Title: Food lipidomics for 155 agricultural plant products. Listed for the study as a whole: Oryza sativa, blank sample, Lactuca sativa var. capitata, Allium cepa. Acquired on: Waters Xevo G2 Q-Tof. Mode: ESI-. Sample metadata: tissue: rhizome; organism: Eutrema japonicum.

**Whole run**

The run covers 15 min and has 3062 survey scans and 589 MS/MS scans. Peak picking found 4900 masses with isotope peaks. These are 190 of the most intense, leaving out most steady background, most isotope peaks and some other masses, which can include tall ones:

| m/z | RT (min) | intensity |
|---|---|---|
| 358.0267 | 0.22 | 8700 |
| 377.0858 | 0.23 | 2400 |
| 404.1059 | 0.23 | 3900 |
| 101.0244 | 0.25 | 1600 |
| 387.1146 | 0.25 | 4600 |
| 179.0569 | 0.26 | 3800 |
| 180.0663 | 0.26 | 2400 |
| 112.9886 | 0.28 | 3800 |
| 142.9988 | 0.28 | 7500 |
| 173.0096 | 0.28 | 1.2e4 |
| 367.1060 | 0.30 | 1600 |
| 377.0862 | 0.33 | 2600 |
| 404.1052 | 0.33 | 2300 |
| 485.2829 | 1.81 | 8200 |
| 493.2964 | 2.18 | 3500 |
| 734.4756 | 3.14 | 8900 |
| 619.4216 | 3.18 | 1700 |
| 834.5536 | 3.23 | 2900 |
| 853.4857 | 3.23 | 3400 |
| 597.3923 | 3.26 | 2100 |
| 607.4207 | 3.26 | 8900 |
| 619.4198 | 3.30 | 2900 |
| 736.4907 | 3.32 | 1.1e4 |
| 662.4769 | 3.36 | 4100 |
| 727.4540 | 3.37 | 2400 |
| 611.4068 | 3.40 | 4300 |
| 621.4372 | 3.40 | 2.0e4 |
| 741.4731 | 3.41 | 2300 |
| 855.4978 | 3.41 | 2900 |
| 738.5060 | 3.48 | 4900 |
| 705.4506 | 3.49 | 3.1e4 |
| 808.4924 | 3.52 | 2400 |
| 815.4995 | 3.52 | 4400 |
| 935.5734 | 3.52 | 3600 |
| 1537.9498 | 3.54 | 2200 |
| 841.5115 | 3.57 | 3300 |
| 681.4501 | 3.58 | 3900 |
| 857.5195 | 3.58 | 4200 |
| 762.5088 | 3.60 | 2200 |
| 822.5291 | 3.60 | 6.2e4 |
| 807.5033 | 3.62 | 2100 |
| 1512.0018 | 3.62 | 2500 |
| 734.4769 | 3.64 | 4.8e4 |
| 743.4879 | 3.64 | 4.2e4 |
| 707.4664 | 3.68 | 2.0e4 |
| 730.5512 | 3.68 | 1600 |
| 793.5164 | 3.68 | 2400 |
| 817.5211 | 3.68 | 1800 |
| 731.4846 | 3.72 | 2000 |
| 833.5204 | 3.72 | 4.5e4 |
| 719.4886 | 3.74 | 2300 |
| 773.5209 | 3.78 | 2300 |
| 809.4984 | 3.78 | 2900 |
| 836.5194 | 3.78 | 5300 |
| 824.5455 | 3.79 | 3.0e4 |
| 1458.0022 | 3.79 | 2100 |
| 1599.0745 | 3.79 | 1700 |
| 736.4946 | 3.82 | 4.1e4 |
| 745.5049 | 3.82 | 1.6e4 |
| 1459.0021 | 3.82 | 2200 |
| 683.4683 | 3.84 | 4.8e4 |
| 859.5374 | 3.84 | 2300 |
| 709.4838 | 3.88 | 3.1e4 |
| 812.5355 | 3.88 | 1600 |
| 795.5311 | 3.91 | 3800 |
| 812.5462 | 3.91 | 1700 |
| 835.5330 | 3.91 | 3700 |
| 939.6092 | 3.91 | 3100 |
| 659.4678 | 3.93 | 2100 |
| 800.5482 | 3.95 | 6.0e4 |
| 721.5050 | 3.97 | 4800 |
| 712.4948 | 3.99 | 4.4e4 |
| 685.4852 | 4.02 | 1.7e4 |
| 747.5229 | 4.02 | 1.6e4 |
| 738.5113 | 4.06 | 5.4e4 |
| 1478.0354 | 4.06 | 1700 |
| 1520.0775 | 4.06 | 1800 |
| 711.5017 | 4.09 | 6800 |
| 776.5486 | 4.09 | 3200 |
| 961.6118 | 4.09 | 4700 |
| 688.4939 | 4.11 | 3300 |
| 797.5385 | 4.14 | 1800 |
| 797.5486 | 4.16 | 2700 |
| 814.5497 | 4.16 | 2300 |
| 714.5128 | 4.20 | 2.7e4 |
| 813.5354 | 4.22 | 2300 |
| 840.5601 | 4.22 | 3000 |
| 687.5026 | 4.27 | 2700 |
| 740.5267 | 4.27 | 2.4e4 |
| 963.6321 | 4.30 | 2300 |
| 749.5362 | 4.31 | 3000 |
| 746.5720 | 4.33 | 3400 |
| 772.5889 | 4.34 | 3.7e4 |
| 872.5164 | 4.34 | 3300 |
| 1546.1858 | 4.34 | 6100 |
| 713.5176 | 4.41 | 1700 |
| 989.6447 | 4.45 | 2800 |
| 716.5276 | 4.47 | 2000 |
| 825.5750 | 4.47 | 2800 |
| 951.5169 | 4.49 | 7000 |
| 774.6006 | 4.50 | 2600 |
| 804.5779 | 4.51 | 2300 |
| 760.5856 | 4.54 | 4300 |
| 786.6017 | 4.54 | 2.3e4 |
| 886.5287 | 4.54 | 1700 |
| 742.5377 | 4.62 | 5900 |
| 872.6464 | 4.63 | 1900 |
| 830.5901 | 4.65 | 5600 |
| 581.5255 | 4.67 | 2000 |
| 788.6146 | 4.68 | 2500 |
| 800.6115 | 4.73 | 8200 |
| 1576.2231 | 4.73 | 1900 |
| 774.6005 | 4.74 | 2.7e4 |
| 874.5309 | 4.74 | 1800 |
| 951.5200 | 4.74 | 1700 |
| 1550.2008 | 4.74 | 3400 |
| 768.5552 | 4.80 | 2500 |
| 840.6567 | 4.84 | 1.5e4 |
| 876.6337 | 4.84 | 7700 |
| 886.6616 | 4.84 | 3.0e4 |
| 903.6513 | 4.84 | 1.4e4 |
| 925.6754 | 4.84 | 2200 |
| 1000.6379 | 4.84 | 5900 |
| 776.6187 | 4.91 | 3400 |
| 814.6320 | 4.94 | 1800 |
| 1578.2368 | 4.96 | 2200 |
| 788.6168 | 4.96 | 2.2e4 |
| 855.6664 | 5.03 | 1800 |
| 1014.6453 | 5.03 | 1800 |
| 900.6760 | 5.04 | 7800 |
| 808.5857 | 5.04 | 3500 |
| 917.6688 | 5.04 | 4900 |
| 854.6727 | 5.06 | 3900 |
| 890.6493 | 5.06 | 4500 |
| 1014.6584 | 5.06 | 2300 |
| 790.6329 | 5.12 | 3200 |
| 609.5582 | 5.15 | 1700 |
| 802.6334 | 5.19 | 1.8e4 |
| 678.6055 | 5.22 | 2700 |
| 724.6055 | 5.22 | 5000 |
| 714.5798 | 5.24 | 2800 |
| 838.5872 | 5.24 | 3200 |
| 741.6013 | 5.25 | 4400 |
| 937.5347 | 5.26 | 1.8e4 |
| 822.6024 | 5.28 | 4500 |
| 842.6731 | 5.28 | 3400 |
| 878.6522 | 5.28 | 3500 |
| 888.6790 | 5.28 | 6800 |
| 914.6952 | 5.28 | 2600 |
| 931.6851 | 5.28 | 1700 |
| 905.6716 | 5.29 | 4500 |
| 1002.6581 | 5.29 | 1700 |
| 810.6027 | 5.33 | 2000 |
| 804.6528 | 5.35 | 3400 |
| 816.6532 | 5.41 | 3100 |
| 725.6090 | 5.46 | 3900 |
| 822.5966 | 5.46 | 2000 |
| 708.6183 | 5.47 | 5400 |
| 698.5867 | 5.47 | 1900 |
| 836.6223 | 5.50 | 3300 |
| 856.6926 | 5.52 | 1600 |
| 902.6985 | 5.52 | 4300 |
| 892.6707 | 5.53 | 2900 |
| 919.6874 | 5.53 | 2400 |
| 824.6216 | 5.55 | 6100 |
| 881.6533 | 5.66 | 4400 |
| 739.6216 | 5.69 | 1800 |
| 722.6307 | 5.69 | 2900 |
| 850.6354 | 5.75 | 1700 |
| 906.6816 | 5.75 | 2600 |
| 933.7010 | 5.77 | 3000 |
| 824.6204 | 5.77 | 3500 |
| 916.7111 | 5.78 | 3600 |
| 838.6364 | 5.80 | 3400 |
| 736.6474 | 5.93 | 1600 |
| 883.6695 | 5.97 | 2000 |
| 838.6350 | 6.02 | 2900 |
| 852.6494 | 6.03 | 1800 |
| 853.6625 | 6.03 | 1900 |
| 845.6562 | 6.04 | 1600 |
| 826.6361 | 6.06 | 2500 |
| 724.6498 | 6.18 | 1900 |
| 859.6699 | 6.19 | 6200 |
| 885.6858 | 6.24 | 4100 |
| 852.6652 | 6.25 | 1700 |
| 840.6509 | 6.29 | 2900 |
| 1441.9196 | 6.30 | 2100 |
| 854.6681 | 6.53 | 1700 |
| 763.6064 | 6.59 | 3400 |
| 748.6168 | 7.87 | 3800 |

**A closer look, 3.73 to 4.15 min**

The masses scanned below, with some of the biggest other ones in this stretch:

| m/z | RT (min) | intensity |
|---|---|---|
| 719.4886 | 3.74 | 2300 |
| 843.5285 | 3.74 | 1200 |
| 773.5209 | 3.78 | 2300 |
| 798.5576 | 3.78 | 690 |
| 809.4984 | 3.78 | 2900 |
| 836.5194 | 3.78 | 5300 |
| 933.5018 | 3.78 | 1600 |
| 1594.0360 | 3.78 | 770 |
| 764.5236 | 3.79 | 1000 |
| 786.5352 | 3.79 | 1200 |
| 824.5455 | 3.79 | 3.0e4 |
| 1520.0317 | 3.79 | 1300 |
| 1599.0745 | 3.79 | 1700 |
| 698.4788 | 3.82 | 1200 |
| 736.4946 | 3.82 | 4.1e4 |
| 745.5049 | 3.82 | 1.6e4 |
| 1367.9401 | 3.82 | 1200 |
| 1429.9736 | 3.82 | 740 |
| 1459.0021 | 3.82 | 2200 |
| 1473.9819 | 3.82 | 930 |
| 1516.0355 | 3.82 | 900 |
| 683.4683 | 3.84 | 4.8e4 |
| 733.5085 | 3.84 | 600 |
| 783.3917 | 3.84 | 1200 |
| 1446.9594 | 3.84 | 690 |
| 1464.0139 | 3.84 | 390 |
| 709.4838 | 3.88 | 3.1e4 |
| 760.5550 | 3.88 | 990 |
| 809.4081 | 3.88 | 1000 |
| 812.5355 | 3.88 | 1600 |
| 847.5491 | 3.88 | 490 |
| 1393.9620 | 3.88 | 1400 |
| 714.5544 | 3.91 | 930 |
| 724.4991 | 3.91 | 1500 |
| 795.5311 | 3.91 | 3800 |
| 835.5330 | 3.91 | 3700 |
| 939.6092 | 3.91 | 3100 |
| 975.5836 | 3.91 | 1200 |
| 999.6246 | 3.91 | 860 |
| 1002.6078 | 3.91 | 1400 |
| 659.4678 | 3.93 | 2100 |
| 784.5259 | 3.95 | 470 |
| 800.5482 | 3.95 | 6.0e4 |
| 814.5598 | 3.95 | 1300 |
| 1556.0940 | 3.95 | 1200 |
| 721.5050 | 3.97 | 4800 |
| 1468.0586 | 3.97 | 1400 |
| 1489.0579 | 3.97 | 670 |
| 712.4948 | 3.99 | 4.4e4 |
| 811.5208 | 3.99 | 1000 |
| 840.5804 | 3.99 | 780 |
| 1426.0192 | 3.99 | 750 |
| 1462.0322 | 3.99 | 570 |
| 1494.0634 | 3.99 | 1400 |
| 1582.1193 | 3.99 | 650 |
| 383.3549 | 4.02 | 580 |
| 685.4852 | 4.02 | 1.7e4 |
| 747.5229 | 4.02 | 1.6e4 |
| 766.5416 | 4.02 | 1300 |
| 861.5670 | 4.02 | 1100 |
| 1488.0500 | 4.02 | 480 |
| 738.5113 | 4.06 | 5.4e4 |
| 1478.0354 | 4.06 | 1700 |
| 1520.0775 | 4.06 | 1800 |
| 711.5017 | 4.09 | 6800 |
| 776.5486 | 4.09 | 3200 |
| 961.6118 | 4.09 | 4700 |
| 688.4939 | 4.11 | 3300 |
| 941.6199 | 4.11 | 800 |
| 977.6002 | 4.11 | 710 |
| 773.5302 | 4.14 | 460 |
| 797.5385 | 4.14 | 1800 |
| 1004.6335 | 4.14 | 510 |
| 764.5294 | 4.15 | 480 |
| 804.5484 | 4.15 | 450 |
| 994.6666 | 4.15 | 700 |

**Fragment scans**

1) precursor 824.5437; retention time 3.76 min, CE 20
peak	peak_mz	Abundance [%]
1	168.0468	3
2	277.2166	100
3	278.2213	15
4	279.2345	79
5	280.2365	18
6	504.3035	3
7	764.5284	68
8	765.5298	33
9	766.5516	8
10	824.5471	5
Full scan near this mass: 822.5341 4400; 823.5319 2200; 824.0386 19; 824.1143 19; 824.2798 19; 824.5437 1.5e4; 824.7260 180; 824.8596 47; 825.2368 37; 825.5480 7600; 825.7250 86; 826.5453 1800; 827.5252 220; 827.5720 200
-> PC 18:2_18:3, C44H78NO8P, [M+HCOO]-; phosphatidylcholine by its class-specific fragments.
Peak formulas, by exact mass:
m/z 279.2345 C18H31O2-
m/z 824.5471 C45H79NO10P- (precursor)

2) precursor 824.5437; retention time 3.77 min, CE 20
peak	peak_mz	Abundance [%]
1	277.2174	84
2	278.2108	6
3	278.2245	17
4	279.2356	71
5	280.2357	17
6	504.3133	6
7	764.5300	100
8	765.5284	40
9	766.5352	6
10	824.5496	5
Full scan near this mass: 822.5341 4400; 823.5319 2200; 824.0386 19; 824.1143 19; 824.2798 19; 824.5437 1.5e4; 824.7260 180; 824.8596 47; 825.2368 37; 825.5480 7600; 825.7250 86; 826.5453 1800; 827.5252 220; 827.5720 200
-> Level 3: PC 18:2_18:3 | C44H78NO8P | [M+HCOO]-. Chain lengths come from the fragments; sn-positions and double-bond positions are open.
Peak formulas, by exact mass:
m/z 278.2108 C17H28NO2-
m/z 279.2356 C18H31O2-
m/z 766.5352 C43H77NO8P- loss of C2H2O2
m/z 824.5496 C45H79NO10P- (precursor)

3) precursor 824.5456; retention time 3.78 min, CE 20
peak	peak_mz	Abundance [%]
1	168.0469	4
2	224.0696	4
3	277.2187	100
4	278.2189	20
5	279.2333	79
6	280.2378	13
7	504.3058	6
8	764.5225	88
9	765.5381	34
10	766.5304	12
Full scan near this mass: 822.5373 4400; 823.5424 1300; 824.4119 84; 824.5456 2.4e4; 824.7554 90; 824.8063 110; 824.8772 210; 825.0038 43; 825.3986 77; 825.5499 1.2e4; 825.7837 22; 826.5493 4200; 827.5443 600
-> phosphatidylcholine; PC 18:2_18:3; C44H78NO8P; [M+HCOO]-.
Peak formulas, by exact mass:
m/z 168.0469 C11H6NO-
m/z 279.2333 C18H31O2-
m/z 764.5225 C43H75NO8P- loss of C2H4O2

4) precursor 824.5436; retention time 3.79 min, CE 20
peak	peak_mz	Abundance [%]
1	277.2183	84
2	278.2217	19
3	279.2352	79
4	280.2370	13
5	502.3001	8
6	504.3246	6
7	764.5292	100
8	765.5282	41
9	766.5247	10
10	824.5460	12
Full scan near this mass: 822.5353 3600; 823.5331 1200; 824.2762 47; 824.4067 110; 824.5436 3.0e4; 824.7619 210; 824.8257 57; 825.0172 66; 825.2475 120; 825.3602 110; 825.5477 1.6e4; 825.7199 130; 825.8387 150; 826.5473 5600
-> [M+HCOO]- of PC 18:2_18:3, C44H78NO8P (rule-based lipid annotation). Chain lengths come from the fragments; sn-positions and double-bond positions are open.
Peak formulas, by exact mass:
m/z 279.2352 C18H31O2-
m/z 504.3246 C29H47NO4P-
m/z 824.5460 C45H79NO10P- (precursor)

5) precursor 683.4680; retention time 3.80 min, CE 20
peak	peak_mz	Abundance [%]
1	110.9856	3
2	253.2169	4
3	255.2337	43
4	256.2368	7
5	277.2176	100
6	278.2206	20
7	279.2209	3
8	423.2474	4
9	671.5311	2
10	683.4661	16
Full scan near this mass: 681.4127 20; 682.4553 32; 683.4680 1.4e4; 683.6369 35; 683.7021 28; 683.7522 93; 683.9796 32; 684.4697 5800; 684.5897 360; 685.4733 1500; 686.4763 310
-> *OCC(COP(=O)(O)OC)O* with * = 2 chains, 34:3 in total, C38H69O8P, [M-H]- (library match).
Peak formulas, by exact mass:
m/z 110.9856 CH4O4P-
m/z 255.2337 C16H31O2-
m/z 683.4661 C38H68O8P- (precursor)

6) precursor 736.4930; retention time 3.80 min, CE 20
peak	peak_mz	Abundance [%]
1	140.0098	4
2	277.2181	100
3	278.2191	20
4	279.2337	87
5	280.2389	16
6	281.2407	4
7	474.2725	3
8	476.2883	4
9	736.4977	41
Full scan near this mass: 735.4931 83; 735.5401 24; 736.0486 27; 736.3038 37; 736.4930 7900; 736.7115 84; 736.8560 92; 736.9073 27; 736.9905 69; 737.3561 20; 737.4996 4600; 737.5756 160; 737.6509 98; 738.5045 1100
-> Ion C41H71NO8P-, likely [M-H]- of C41H72NO8P; structure open. Estimated probability 0.97. Class: Glycerophospholipids.
Peak formulas, by exact mass:
m/z 279.2337 C18H31O2-
m/z 736.4977 C41H71NO8P- (precursor)

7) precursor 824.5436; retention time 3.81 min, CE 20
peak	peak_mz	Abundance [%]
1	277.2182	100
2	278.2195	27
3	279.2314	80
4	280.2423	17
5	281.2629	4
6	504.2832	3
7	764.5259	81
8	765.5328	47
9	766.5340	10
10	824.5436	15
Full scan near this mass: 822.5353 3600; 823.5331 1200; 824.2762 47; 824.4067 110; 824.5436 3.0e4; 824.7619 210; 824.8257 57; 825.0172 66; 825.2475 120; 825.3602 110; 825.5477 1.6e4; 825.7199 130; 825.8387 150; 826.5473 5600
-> PC 18:2_18:3, C44H78NO8P, [M+HCOO]-; phosphatidylcholine by its class-specific fragments.
Peak formulas, by exact mass:
m/z 279.2314 C18H31O2-
m/z 764.5259 C43H75NO8P- loss of C2H4O2
m/z 824.5436 C45H79NO10P- (precursor)

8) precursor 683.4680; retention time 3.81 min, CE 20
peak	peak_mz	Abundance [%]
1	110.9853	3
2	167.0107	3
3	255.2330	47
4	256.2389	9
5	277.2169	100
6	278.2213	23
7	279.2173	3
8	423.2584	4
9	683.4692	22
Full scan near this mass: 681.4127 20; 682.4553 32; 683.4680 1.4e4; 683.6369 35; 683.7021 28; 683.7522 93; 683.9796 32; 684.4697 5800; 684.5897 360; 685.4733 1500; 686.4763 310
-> *OCC(COP(=O)(O)OC)O* with * = 2 chains, 34:3 in total, C38H69O8P, [M-H]- (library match). Sum composition; the individual chains are not resolved.
Peak formulas, by exact mass:
m/z 110.9853 CH4O4P-
m/z 167.0107 C4H8O5P-
m/z 255.2330 C16H31O2-
m/z 683.4692 C38H68O8P- (precursor)

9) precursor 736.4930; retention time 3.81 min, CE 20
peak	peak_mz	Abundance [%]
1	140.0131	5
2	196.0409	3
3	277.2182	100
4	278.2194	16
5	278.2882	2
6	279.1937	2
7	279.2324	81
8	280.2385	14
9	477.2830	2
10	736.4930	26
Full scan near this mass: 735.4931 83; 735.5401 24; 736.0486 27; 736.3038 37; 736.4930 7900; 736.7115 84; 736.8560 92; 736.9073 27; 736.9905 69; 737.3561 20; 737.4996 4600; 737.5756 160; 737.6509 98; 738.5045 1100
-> [M-H]- of PE 18:2_18:3, C41H72NO8P (rule-based lipid annotation). Double-bond positions are not determined.
Peak formulas, by exact mass:
m/z 279.2324 C18H31O2-
m/z 736.4930 C41H71NO8P- (precursor)

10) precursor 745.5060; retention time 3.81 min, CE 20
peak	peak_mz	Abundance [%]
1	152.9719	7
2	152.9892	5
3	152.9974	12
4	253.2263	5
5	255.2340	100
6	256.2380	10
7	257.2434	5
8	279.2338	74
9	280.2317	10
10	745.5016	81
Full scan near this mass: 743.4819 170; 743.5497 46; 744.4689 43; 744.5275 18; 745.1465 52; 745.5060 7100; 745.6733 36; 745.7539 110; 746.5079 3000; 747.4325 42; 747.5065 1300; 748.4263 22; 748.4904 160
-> [M-H]- of PG 16:0_18:2, C40H75O10P (rule-based lipid annotation).
Peak formulas, by exact mass:
m/z 152.9974 C3H6O5P-
m/z 255.2340 C16H31O2-
m/z 279.2338 C18H31O2-
m/z 745.5016 C40H74O10P- (precursor)

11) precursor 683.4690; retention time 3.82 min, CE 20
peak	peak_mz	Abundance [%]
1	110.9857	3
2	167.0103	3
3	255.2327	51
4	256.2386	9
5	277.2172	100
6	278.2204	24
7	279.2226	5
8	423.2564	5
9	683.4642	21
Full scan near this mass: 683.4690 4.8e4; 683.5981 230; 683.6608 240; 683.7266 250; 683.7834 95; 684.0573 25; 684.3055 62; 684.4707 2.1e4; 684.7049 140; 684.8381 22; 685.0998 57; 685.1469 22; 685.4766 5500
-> [M-H]- of *OCC(COP(=O)(O)OC)O* with * = 2 chains, 34:3 in total, C38H69O8P; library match, given at the level the spectrum supports.
Peak formulas, by exact mass:
m/z 110.9857 CH4O4P-
m/z 167.0103 C4H8O5P-
m/z 255.2327 C16H31O2-
m/z 683.4642 C38H68O8P- (precursor)

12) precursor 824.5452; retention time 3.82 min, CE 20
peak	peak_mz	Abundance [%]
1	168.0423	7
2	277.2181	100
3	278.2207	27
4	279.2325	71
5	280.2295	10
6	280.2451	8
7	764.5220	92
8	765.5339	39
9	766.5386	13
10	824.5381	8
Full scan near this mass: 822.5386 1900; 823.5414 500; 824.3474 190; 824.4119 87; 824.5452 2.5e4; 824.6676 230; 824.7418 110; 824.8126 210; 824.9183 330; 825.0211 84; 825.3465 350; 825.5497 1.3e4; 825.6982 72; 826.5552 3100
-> phosphatidylcholine; PC 18:2_18:3; C44H78NO8P; [M+HCOO]-.
Peak formulas, by exact mass:
m/z 168.0423 C4H11NO4P-
m/z 279.2325 C18H31O2-
m/z 280.2295 C17H30NO2-
m/z 764.5220 C43H75NO8P- loss of C2H4O2
m/z 824.5381 C45H79NO10P- (precursor)

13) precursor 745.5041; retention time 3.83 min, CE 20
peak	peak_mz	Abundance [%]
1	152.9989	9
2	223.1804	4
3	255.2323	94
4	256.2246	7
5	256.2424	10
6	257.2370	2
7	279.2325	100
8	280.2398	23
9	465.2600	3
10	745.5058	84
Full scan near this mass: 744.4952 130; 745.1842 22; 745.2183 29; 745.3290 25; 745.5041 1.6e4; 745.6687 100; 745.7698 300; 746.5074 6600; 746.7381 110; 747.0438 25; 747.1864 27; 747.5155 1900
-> Ion C40H74O10P-, likely [M-H]- of C40H75O10P; structure open. Estimated probability 0.99. Class: Glycerophospholipids.
Peak formulas, by exact mass:
m/z 255.2323 C16H31O2-
m/z 279.2325 C18H31O2-
m/z 745.5058 C40H74O10P- (precursor)

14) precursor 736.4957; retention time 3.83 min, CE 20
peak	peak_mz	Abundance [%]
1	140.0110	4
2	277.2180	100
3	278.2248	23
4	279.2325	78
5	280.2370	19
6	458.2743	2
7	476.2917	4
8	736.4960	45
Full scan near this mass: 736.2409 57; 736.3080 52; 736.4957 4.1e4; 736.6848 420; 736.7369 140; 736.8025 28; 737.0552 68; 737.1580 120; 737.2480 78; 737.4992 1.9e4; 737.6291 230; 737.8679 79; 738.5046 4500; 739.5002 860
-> Lipid: PE 18:2_18:3 (C41H72NO8P, [M-H]-).
Peak formulas, by exact mass:
m/z 140.0110 C2H7NO4P-
m/z 279.2325 C18H31O2-
m/z 736.4960 C41H71NO8P- (precursor)

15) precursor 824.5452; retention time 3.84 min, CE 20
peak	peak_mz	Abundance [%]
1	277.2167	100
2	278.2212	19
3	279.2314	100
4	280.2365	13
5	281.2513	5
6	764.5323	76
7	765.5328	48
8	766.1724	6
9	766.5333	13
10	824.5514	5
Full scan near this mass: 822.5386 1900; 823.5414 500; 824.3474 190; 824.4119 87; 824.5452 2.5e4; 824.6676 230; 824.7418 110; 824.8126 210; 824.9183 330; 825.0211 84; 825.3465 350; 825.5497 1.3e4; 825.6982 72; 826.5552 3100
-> The fragments point to phosphatidylcholine: PC 18:2_18:3, C44H78NO8P, [M+HCOO]-.
Peak formulas, by exact mass:
m/z 279.2314 C18H31O2-
m/z 281.2513 C18H33O2-
m/z 824.5514 C45H79NO10P- (precursor)

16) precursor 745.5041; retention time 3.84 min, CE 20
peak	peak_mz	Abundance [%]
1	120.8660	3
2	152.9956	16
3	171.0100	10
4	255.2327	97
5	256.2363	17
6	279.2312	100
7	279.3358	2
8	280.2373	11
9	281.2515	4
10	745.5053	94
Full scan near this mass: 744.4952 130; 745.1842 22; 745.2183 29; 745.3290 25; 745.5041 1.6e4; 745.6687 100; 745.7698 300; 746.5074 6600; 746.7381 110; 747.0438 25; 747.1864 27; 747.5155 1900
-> Fragments are those of a phosphatidylglycerol (or its isomer BMP). Mass fits PG 16:0_18:2, C40H75O10P, as [M-H]-.
Peak formulas, by exact mass:
m/z 152.9956 C3H6O5P-
m/z 255.2327 C16H31O2-
m/z 279.2312 C18H31O2-
m/z 281.2515 C18H33O2-
m/z 745.5053 C40H74O10P- (precursor)

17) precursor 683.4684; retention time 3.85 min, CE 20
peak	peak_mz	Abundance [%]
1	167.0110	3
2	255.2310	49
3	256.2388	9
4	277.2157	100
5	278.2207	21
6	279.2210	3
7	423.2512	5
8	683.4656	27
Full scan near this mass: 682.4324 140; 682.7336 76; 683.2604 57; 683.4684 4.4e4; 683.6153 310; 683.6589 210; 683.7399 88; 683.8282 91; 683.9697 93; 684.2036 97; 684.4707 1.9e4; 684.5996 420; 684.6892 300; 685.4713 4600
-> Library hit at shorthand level: *OCC(COP(=O)(O)OC)O* with * = 2 chains, 34:3 in total | C38H69O8P | [M-H]-.
Peak formulas, by exact mass:
m/z 167.0110 C4H8O5P-
m/z 255.2310 C16H31O2-
m/z 683.4656 C38H68O8P- (precursor)

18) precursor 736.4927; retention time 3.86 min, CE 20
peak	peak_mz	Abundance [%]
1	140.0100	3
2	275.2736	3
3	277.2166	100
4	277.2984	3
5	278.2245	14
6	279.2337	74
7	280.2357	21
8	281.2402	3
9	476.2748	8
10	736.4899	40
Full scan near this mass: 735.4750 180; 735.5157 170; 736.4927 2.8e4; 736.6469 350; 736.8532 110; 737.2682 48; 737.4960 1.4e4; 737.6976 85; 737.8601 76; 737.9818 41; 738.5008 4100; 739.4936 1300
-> Ion C41H71NO8P-, likely [M-H]- of C41H72NO8P; structure open. Estimated probability 0.97.
Peak formulas, by exact mass:
m/z 279.2337 C18H31O2-
m/z 476.2748 C23H43NO7P-
m/z 736.4899 C41H71NO8P- (precursor)

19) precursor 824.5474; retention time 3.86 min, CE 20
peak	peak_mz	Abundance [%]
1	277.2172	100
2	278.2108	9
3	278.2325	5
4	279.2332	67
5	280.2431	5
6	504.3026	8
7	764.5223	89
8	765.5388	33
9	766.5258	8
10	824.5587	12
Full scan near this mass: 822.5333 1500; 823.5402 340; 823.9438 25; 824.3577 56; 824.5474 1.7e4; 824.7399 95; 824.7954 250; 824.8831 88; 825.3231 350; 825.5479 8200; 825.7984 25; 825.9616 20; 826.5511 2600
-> phosphatidylcholine; PC 18:2_18:3; C44H78NO8P; [M+HCOO]-.
Peak formulas, by exact mass:
m/z 278.2108 C17H28NO2-
m/z 278.2325 C14H32NO4-
m/z 279.2332 C18H31O2-
m/z 764.5223 C43H75NO8P- loss of C2H4O2

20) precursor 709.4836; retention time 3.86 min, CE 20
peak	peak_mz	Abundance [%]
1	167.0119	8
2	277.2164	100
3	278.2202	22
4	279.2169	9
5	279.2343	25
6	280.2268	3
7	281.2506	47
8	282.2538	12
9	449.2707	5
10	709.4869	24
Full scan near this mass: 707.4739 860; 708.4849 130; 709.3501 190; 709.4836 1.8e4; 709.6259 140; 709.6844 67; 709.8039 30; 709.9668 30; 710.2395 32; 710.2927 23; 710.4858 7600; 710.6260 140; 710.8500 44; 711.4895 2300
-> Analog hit: PE 36:4 | [M-H]- | delta -29.0265 | -CH3N. (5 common, 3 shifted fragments) Ion C40H70O8P-, neutral C40H71O8P.
Peak formulas, by exact mass:
m/z 167.0119 C4H8O5P-
m/z 279.2343 C18H31O2-
m/z 281.2506 C18H33O2-
m/z 449.2707 C22H42O7P-
m/z 709.4869 C40H70O8P- (precursor)

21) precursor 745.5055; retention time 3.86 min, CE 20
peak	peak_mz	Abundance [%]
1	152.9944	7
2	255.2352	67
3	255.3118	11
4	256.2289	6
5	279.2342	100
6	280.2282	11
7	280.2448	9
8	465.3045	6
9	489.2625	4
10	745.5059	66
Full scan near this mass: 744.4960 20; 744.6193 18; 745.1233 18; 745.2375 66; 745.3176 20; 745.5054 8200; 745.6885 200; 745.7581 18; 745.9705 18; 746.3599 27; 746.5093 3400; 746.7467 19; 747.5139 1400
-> Fragments are those of a phosphatidylglycerol (or its isomer BMP). Mass fits PG 16:0_18:2, C40H75O10P, as [M-H]-.
Peak formulas, by exact mass:
m/z 152.9944 C3H6O5P-
m/z 255.2352 C16H31O2-
m/z 279.2342 C18H31O2-
m/z 489.2625 C24H42O8P-
m/z 745.5059 C40H74O10P- (precursor)

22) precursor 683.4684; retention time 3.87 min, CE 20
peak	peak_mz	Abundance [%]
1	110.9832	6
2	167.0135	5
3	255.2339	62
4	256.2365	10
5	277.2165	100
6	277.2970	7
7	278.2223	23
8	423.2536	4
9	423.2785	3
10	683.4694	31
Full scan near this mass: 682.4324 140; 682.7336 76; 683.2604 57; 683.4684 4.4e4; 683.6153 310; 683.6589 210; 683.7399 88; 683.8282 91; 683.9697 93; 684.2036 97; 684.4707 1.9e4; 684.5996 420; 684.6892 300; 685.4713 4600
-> C38H69O8P, seen as [M-H]-: *OCC(COP(=O)(O)OC)O* with * = 2 chains, 34:3 in total. Only the total of carbons and double bonds is known.
Peak formulas, by exact mass:
m/z 255.2339 C16H31O2-
m/z 683.4694 C38H68O8P- (precursor)

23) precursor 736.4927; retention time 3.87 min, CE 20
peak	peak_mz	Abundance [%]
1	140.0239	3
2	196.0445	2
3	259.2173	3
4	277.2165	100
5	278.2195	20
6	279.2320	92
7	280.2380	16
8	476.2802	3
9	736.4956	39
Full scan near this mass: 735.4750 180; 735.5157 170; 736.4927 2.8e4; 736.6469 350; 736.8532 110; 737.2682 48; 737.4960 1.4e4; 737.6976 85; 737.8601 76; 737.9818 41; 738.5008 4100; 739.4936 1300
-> Ion C41H71NO8P-, likely [M-H]- of C41H72NO8P; structure open. Estimated probability 0.98. Class: Glycerophospholipids.
Peak formulas, by exact mass:
m/z 279.2320 C18H31O2-
m/z 736.4956 C41H71NO8P- (precursor)

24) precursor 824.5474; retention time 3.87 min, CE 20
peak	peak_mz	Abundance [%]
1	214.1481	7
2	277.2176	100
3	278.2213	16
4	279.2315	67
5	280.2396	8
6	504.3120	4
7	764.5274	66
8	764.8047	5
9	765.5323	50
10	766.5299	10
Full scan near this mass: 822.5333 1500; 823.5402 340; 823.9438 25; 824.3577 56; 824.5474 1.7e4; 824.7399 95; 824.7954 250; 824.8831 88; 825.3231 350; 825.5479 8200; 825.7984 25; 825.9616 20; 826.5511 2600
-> Lipid: PC 18:2_18:3 (C44H78NO8P, [M+HCOO]-).
Peak formulas, by exact mass:
m/z 279.2315 C18H31O2-
m/z 764.5274 C43H75NO8P- loss of C2H4O2

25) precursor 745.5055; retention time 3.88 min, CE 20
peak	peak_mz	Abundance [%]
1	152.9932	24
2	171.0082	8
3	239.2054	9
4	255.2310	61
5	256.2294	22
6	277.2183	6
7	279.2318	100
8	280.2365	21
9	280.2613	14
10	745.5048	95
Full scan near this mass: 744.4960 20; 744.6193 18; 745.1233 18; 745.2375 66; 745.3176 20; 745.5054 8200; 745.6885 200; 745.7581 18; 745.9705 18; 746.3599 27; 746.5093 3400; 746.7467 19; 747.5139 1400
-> Ion C40H74O10P-, likely [M-H]- of C40H75O10P; structure open. Estimated probability 0.94.
Peak formulas, by exact mass:
m/z 255.2310 C16H31O2-
m/z 279.2318 C18H31O2-
m/z 745.5048 C40H74O10P- (precursor)

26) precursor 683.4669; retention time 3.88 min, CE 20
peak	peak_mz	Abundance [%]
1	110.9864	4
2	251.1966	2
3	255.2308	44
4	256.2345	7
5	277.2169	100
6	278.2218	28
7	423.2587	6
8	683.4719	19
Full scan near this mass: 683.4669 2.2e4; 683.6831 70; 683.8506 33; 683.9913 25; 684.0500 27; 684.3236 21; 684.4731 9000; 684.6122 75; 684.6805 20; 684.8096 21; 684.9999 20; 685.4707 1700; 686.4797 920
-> C38H69O8P, seen as [M-H]-: *OCC(COP(=O)(O)OC)O* with * = 2 chains, 34:3 in total.
Peak formulas, by exact mass:
m/z 110.9864 CH4O4P-
m/z 255.2308 C16H31O2-
m/z 683.4719 C38H68O8P- (precursor)

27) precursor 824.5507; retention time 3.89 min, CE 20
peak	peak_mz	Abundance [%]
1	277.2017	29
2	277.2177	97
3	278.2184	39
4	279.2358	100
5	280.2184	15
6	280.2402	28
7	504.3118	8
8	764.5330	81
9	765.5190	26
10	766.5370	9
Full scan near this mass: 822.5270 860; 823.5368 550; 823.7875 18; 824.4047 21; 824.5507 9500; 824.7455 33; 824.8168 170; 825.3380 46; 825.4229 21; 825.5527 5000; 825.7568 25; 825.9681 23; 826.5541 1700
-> phosphatidylcholine; PC 18:2_18:3; C44H78NO8P; [M+HCOO]-. Chain lengths come from the fragments; sn-positions and double-bond positions are open.
Peak formulas, by exact mass:
m/z 277.2017 C14H29O5-
m/z 279.2358 C18H31O2-
m/z 504.3118 C25H47NO7P-
m/z 766.5370 C43H77NO8P- loss of C2H2O2

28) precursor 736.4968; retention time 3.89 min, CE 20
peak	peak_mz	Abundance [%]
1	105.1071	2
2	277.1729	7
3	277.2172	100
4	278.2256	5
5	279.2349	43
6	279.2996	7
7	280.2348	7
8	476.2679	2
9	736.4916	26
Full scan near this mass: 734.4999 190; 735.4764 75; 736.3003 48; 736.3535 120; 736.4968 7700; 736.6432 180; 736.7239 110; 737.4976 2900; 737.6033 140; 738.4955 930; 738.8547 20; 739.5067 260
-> Level 3: PE 18:2_18:3 | C41H72NO8P | [M-H]-. Chain lengths come from the fragments; sn-positions and double-bond positions are open.
Peak formulas, by exact mass:
m/z 279.2349 C18H31O2-
m/z 736.4916 C41H71NO8P- (precursor)

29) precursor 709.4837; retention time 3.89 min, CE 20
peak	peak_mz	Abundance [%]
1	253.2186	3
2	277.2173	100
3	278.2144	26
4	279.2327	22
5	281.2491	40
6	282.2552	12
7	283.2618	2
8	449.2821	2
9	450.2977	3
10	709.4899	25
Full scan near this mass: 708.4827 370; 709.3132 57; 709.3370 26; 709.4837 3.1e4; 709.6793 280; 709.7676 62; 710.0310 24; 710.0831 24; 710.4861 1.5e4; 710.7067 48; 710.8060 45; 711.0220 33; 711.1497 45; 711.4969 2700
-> Ion C40H70O8P-, likely [M-H]- of C40H71O8P; structure open. Estimated probability 0.99. Class: Glycerophospholipids.
Candidates for C40H71O8P [M-H]-, with the chance of each:
CCC=CCC=CCC=CCCCCCCCC(=O)OC(COC(=O)CCCCCCCC=CCCCCCCCC)COP(=O)(O)OC 48%
none of these 52%
Peak formulas, by exact mass:
m/z 279.2327 C18H31O2-
m/z 281.2491 C18H33O2-
m/z 709.4899 C40H70O8P- (precursor)

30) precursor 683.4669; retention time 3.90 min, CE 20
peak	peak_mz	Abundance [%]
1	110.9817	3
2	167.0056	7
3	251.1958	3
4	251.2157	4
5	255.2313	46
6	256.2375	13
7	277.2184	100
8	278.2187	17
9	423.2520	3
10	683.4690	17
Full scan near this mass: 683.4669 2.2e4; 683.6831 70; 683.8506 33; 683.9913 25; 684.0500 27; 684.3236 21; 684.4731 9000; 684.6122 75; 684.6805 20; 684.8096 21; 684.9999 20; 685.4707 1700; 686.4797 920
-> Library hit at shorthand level: *OCC(COP(=O)(O)OC)O* with * = 2 chains, 34:3 in total | C38H69O8P | [M-H]-. Sum composition; the individual chains are not resolved.
Peak formulas, by exact mass:
m/z 255.2313 C16H31O2-
m/z 683.4690 C38H68O8P- (precursor)

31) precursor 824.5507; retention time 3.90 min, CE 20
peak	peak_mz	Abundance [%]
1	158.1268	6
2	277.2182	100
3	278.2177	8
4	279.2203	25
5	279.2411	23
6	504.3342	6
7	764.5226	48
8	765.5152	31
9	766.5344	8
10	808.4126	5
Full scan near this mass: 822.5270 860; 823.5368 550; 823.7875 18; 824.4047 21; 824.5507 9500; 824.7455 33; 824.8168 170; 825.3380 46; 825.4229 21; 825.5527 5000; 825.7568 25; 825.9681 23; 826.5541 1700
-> Ion C45H79NO10P-, likely [M+HCOO]- of C44H78NO8P; structure open. Estimated probability 1.00. Class: Glycerophospholipids.
Peak formulas, by exact mass:
m/z 764.5226 C43H75NO8P- loss of C2H4O2
m/z 765.5152 C43H74O9P- loss of C2H5NO
m/z 766.5344 C43H77NO8P- loss of C2H2O2

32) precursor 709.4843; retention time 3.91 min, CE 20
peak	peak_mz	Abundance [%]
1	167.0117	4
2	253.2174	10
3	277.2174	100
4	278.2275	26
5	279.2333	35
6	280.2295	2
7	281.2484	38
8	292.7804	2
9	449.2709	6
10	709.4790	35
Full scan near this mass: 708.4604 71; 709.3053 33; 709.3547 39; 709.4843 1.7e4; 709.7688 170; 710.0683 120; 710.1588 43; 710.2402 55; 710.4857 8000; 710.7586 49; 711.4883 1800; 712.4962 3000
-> Ion C40H70O8P-, likely [M-H]- of C40H71O8P; structure open. Estimated probability 0.95. Class: Glycerophospholipids.
Candidates for C40H71O8P [M-H]-, with the chance of each:
CCC=CCC=CCC=CCCCCCCCC(=O)OC(COC(=O)CCCCCCCC=CCCCCCCCC)COP(=O)(O)OC 48%
none of these 52%
Peak formulas, by exact mass:
m/z 167.0117 C4H8O5P-
m/z 253.2174 C16H29O2-
m/z 279.2333 C18H31O2-
m/z 281.2484 C18H33O2-
m/z 449.2709 C22H42O7P-
m/z 709.4790 C40H70O8P- (precursor)

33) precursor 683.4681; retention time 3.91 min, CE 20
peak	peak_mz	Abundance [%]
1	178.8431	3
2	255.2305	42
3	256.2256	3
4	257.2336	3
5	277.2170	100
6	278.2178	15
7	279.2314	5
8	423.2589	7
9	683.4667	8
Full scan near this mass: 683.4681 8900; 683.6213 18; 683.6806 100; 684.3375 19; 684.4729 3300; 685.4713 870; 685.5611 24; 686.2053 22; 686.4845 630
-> Lipid *OCC(COP(=O)(O)OC)O* with * = 2 chains, 34:3 in total (C38H69O8P, [M-H]-), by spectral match. Only the total of carbons and double bonds is known.
Peak formulas, by exact mass:
m/z 255.2305 C16H31O2-
m/z 683.4667 C38H68O8P- (precursor)

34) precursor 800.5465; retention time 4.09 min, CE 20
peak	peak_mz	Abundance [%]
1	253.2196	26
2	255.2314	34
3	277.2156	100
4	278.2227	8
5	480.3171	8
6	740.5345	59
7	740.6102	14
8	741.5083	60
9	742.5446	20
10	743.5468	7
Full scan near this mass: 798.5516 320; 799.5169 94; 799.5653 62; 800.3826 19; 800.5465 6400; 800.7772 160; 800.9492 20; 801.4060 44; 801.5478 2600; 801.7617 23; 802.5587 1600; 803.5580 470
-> Lipid PC 34:3 (C42H78NO8P, [M+HCOO]-); chains and positions are not fixed. Estimated probability 0.95.
Peak formulas, by exact mass:
m/z 253.2196 C16H29O2-
m/z 255.2314 C16H31O2-
m/z 741.5083 C41H74O9P- loss of C2H5NO

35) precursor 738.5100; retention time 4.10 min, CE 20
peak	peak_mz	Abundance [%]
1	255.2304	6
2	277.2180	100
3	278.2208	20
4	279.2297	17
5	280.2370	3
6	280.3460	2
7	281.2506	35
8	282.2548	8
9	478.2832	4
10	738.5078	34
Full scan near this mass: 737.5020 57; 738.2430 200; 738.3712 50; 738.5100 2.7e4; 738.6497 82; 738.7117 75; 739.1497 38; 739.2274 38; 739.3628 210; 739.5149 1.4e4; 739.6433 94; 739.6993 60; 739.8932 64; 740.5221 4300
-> phosphatidylethanolamine; PE 36:4; C41H74NO8P; [M-H]-.
Peak formulas, by exact mass:
m/z 281.2506 C18H33O2-
m/z 738.5078 C41H73NO8P- (precursor)

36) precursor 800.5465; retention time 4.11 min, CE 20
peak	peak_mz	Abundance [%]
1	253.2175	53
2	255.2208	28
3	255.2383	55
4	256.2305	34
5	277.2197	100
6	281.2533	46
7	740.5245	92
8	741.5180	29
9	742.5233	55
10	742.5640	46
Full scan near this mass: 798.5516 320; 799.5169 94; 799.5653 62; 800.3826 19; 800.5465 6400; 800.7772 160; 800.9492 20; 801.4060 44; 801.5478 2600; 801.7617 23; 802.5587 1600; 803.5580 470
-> Ion formula C43H79NO10P-; adduct and structure open. Estimated probability 0.96.
Peak formulas, by exact mass:
m/z 253.2175 C16H29O2-
m/z 256.2305 C15H30NO2-
m/z 740.5245 C41H75NO8P- loss of C2H4O2

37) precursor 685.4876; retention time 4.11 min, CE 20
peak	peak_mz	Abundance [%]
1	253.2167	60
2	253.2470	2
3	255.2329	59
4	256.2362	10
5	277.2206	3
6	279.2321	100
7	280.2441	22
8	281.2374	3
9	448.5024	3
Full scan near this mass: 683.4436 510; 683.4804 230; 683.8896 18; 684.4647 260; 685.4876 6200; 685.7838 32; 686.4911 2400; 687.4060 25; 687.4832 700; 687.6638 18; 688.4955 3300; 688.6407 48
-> [M-H]- of C38H71O8P. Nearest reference: *OCC(COP(=O)(O)OC)O* with * = 2 chains, 34:2 in total; the fit is partial.
Peak formulas, by exact mass:
m/z 255.2329 C16H31O2-
m/z 279.2321 C18H31O2-

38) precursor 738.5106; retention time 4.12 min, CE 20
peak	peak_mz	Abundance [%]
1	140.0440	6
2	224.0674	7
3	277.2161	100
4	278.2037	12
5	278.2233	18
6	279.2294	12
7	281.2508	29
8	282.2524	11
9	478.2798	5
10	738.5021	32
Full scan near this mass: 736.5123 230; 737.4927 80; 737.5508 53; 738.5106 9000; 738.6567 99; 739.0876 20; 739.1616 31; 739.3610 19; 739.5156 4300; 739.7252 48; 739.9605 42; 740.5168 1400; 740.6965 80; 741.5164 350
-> phosphatidylethanolamine; PE 36:4; C41H74NO8P; [M-H]-.
Peak formulas, by exact mass:
m/z 224.0674 C7H15NO5P-
m/z 281.2508 C18H33O2-
m/z 738.5021 C41H73NO8P- (precursor)

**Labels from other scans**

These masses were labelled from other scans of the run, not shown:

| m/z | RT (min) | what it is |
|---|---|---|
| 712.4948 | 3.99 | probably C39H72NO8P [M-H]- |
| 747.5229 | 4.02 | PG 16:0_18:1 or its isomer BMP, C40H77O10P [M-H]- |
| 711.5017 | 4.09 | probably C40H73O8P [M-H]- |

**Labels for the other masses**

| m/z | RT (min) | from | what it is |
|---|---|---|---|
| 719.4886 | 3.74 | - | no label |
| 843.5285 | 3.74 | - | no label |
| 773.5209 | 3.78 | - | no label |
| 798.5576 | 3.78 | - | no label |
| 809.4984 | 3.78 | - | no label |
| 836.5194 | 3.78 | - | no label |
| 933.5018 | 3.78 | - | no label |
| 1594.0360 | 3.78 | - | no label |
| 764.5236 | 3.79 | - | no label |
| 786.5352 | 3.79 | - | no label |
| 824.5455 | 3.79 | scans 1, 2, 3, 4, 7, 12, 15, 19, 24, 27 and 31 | PC 18:2_18:3, C44H78NO8P [M+HCOO]- |
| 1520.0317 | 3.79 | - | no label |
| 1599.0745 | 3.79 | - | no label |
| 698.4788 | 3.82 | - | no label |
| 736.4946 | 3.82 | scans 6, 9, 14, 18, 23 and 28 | PE 18:2_18:3, C41H72NO8P [M-H]- |
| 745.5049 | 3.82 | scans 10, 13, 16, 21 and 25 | PG 16:0_18:2 or its isomer BMP, C40H75O10P [M-H]- |
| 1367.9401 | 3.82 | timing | probably [2M-H]- of the molecule that gives 683.4683 (C38H69O8P) |
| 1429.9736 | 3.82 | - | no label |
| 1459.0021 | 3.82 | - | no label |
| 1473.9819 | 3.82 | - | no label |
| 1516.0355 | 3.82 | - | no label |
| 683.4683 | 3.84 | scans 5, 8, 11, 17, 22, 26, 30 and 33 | probably C38H69O8P [M-H]- |
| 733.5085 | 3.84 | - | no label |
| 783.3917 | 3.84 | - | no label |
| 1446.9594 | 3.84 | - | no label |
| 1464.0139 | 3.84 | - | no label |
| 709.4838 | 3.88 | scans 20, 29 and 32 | probably C40H71O8P [M-H]- |
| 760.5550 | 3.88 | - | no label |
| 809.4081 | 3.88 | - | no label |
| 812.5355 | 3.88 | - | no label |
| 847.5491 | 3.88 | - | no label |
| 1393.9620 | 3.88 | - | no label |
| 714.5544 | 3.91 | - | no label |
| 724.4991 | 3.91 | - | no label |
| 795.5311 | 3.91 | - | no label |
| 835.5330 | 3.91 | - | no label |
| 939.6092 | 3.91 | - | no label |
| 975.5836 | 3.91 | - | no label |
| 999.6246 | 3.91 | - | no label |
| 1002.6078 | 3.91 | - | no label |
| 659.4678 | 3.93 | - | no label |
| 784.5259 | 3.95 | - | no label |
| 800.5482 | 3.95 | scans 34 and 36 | PC 34:3, C42H78NO8P [M+HCOO]- |
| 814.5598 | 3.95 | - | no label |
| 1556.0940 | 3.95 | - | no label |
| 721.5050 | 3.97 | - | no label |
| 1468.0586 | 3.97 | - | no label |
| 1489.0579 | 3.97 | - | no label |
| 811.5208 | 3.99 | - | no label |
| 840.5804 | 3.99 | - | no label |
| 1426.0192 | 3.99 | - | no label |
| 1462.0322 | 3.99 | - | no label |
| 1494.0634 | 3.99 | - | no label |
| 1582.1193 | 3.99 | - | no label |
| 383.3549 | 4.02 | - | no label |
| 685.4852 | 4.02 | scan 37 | probably C38H71O8P [M-H]- |
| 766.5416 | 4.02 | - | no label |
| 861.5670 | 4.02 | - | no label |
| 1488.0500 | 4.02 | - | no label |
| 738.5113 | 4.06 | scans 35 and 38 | PE 36:4, C41H74NO8P [M-H]- |
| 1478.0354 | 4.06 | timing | probably [2M-H]- of the molecule that gives 738.5113 (PE 36:4) |
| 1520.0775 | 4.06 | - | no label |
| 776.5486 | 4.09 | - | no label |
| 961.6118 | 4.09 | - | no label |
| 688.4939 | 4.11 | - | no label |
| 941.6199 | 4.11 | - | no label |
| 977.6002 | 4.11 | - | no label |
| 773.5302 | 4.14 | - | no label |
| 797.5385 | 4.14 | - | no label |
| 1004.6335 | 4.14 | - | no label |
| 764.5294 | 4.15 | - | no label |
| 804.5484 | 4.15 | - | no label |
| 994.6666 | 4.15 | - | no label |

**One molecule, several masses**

- At 3.84 min, 2 masses probably come from one molecule, C38H69O8P: 683.4683 [M-H]- and 1367.9401 [2M-H]-.
- At 4.06 min, 2 masses probably come from one molecule, PE 36:4 (C41H74NO8P): 738.5113 [M-H]- and 1478.0354 [2M-H]-.